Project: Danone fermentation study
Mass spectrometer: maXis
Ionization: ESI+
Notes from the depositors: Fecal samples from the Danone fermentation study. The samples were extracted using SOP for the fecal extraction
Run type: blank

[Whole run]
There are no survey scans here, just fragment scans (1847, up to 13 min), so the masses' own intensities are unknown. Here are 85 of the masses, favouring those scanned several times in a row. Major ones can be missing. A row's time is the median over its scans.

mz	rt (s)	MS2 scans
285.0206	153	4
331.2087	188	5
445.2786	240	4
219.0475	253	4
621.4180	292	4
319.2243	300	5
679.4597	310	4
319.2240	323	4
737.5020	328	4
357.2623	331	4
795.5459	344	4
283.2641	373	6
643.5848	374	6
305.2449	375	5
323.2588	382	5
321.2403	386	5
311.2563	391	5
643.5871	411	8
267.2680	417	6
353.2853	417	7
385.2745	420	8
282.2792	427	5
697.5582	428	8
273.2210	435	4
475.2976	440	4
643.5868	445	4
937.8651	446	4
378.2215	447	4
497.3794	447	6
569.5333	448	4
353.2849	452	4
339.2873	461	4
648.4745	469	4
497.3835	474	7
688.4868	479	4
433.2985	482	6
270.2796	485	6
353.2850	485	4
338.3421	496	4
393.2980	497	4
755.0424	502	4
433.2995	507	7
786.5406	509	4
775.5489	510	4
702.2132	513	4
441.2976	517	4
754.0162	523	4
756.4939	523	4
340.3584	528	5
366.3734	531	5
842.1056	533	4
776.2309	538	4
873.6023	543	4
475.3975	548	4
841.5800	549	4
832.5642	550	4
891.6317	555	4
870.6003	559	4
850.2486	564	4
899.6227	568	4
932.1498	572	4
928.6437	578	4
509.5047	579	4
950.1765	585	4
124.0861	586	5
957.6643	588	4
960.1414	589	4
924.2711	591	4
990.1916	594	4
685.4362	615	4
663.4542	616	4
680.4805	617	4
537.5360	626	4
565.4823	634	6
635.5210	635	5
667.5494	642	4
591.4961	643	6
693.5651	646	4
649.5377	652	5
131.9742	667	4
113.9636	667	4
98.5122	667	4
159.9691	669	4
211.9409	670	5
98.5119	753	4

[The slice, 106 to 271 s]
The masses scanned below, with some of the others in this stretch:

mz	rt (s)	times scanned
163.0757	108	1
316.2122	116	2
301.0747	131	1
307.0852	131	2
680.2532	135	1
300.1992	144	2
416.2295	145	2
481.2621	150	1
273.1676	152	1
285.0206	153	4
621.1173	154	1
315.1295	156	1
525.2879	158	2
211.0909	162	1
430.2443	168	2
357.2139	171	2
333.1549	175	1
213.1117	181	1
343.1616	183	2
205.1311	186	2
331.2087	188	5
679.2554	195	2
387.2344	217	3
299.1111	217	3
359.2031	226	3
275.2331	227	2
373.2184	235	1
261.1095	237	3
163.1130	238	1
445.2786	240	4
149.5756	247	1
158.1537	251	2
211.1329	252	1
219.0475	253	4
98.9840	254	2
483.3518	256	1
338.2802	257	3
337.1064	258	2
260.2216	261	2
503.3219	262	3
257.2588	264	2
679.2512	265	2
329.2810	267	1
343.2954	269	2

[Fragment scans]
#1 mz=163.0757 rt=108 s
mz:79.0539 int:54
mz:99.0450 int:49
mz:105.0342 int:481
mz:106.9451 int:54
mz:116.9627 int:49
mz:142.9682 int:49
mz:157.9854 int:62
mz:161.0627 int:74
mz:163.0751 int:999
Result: C10H11O2+; most likely C10H10O2 as [M+H]+. No structure assigned. Confidence 0.95.
Ranked candidates for C10H10O2 [M+H]+:
  Allyl benzoate, C=CCOC(=O)c1ccccc1 0.44
  1-(7-methoxycyclohepta-1,3,4,6-tetraen-1-yl)ethanone, COC1=CC=C=CC=C1C(C)=O 0.17
  Benzoylacetone, CC(=O)CC(=O)c1ccccc1 0.07
  something else 0.32
Assigned peaks:
  79.0539 C6H7+ loss of C4H4O2
  105.0342 C7H5O+ loss of C3H6O
  163.0751 C10H11O2+ precursor

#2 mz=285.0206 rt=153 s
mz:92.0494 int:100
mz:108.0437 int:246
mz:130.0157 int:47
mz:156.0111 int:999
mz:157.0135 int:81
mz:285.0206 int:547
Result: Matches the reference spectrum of Sulfachloropyridazine. Formula C10H9ClN4O2S, ion [M+H]+, structure Nc1ccc(S(=O)(=O)Nc2ccc(Cl)nn2)cc1. Could also be Sulfaclozine (Nc1ccc(S(=O)(=O)Nc2cncc(Cl)n2)cc1).
Assigned peaks:
  92.0494 C6H6N+ loss of C4H4ClN3O2S
  108.0437 C6H6NO+ loss of C4H4ClN3OS
  130.0157 C4H5ClN3+ loss of C6H5NO2S
  156.0111 C6H6NO2S+ loss of C4H4ClN3
  285.0206 C10H10ClN4O2S+ precursor

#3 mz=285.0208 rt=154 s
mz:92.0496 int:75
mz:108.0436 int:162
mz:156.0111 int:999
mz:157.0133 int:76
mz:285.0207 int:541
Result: Putatively Sulfachloropyridazine (C10H9ClN4O2S, [M+H]+): Nc1ccc(S(=O)(=O)Nc2ccc(Cl)nn2)cc1 The isomer Sulfaclozine (Nc1ccc(S(=O)(=O)Nc2cncc(Cl)n2)cc1) fits about as well.
Assigned peaks:
  92.0496 C6H6N+ loss of C4H4ClN3O2S
  108.0436 C6H6NO+ loss of C4H4ClN3OS
  156.0111 C6H6NO2S+ loss of C4H4ClN3
  285.0207 C10H10ClN4O2S+ precursor

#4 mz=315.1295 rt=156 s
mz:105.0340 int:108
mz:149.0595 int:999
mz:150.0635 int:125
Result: Formula candidates: C12H19N4O6+ 0.23; C11H23O10+ 0.09.

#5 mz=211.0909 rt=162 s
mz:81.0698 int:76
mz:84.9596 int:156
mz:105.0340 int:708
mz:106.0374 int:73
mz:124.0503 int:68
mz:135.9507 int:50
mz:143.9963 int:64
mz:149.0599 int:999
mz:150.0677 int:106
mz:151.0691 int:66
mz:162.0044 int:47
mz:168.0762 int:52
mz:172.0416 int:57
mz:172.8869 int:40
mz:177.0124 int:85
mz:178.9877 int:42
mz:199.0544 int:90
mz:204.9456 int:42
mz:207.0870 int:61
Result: By mass alone: 81.0698 C6H9+.

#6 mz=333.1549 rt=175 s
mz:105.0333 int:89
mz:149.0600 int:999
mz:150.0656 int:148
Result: Formula candidates: C16H21N4O4+ 0.15.

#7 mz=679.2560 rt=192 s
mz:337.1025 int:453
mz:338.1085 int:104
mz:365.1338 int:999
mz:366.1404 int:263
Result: Formula candidates: C28H43N2O17+ 0.12.

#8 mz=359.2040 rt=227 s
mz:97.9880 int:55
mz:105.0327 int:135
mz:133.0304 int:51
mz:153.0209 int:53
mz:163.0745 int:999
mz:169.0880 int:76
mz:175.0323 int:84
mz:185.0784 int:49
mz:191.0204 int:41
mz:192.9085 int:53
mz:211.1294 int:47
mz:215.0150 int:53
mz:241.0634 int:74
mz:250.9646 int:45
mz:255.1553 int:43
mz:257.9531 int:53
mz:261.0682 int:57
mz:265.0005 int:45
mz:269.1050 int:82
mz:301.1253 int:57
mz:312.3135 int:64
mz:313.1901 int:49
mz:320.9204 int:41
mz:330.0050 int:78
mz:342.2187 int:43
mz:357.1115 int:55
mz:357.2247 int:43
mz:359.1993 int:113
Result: Unknown.

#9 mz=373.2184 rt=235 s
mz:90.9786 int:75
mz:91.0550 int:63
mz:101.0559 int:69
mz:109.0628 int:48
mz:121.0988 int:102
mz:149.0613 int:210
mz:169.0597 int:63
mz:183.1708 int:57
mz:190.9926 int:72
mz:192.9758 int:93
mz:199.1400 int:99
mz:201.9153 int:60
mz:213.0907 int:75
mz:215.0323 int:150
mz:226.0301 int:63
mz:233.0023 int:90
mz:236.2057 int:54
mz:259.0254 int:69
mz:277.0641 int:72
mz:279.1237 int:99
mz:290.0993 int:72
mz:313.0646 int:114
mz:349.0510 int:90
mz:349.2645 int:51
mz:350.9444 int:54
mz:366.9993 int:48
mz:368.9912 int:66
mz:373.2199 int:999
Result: Best ion formula, uncertain: C20H31F2O4+. Another ion of the same compound would help confirm this.

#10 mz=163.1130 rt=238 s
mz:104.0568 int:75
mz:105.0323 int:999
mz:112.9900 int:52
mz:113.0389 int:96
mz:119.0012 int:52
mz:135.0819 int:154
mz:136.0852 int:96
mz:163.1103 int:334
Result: Mass differences fit C2H4 to 135.0819.

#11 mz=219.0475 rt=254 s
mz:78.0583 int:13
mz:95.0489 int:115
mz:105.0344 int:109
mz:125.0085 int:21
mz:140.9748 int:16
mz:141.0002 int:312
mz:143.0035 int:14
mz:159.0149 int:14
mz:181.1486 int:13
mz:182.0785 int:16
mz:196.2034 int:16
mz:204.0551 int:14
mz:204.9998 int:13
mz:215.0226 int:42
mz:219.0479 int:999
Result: Tentatively Diphenylsulfone, O=S(=O)(c1ccccc1)c1ccccc1 (C12H10O2S, [M+H]+). Confidence 0.61.
Ranked candidates for C12H10O2S [M+H]+:
  Diphenylsulfone, O=S(=O)(c1ccccc1)c1ccccc1 0.61
  (4-methoxythiophen-2-yl)-phenylmethanone, COc1csc(C(=O)c2ccccc2)c1 0.07
  (3-methoxythiophen-2-yl)-phenylmethanone, COc1ccsc1C(=O)c1ccccc1 0.05
  something else 0.27
Assigned peaks:
  95.0489 C6H7O+ loss of C6H4OS
  141.0002 C6H5O2S+ loss of C6H6
  219.0479 C12H11O2S+ precursor

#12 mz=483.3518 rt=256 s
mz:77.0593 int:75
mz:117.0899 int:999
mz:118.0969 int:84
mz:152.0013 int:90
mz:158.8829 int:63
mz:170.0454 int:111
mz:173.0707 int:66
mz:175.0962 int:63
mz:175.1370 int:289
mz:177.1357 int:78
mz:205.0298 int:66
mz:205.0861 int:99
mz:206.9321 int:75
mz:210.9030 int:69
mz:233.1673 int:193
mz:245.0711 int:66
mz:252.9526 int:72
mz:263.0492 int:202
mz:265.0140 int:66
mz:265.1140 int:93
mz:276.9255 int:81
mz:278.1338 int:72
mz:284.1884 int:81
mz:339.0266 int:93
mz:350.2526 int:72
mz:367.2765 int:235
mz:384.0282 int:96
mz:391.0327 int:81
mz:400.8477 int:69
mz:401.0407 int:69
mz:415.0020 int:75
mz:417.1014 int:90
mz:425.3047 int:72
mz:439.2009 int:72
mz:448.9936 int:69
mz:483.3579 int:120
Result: Tentatively PPG (8), CC(O)COC(C)COC(C)COC(C)COC(C)COC(C)COC(C)COC(C)CO (C24H50O9, [M+H]+).

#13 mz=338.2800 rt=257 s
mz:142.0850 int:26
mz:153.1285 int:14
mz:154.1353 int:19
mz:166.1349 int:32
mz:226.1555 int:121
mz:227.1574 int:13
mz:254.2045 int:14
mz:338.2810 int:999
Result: Best ion formula, uncertain: C19H36N3O2+. Confidence 0.58.
Assigned peaks:
  226.1555 C11H20N3O2+ loss of C8H16
  338.2810 C19H36N3O2+ precursor

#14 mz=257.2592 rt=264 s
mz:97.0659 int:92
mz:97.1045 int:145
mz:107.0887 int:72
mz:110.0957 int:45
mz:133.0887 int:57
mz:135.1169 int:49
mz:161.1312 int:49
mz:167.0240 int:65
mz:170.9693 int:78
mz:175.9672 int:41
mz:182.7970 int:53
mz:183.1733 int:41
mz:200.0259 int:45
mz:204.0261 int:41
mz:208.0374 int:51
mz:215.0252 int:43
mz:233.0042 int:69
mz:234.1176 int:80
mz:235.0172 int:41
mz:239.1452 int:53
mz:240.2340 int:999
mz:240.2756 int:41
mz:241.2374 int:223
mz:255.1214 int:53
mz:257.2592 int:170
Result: Best ion formula, uncertain: C15H33N2O+.

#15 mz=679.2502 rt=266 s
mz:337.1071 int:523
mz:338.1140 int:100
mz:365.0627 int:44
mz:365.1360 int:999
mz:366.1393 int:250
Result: Formula candidates: C35H39N2O12+ 0.09.

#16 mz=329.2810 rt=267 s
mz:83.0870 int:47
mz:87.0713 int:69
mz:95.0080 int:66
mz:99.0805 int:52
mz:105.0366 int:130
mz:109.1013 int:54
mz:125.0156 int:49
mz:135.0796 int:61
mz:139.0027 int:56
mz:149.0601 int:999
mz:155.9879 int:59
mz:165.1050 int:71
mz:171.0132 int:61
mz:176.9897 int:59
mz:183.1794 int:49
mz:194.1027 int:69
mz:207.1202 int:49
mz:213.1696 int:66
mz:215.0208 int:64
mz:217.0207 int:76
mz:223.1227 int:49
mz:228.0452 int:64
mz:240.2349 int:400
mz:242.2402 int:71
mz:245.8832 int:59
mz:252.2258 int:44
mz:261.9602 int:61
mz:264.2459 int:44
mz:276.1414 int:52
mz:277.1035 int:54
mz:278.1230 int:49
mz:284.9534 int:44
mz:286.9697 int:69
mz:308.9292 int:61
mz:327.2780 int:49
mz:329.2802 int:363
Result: Best ion formula, uncertain: C18H37N2O3+. A better scan would help confirm this. Confidence 0.76.
Assigned peaks:
  99.0805 C6H11O+
  109.1013 C8H13+
  135.0796 C9H11O+
  149.0601 C9H9O2+

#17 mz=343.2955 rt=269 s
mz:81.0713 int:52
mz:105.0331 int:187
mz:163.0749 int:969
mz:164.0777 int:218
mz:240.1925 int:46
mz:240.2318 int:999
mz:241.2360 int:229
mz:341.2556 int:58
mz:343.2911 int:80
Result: Best ion formula, uncertain: C19H39N2O3+. A better scan would help confirm this. Confidence 0.87.
Assigned peaks:
  105.0331 C7H5O+
  163.0749 C10H11O2+
  240.2318 C15H30NO+ loss of C4H9NO2
  343.2911 C19H39N2O3+ precursor

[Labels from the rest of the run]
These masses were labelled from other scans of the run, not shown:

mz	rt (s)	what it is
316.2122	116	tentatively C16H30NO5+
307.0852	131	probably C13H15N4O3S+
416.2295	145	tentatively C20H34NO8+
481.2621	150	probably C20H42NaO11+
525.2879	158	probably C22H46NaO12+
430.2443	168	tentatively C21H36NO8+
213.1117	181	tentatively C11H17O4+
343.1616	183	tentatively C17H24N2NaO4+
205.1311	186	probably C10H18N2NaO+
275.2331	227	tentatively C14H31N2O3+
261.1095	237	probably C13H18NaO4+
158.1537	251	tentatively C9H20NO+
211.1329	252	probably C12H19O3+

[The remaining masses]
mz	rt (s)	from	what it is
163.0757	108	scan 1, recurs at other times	probably C10H10O2 [M+H]+ (perhaps background, or a peak's tail)
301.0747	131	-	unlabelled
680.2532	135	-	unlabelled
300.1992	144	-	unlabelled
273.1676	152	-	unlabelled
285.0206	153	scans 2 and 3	putatively Sulfachloropyridazine or an isomer, C10H9ClN4O2S [M+H]+, often an added standard
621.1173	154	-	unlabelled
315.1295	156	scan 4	unlabelled
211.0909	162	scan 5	unlabelled
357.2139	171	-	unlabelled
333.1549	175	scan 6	unlabelled
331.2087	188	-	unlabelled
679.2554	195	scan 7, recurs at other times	unlabelled (perhaps background, or a peak's tail)
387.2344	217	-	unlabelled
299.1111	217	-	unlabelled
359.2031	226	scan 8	unlabelled
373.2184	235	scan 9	tentatively C20H31F2O4+
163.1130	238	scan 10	unlabelled
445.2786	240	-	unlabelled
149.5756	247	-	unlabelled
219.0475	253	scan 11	tentatively Diphenylsulfone, C12H10O2S [M+H]+, usually a lab contaminant
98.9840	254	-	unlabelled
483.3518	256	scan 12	tentatively PPG (8), C24H50O9 [M+H]+, usually a lab contaminant
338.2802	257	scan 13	tentatively C19H36N3O2+
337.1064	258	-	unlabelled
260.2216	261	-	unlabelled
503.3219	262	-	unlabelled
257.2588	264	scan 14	tentatively C15H33N2O+
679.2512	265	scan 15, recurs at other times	unlabelled (perhaps background, or a peak's tail)
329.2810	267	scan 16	tentatively C18H37N2O3+
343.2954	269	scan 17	tentatively C19H39N2O3+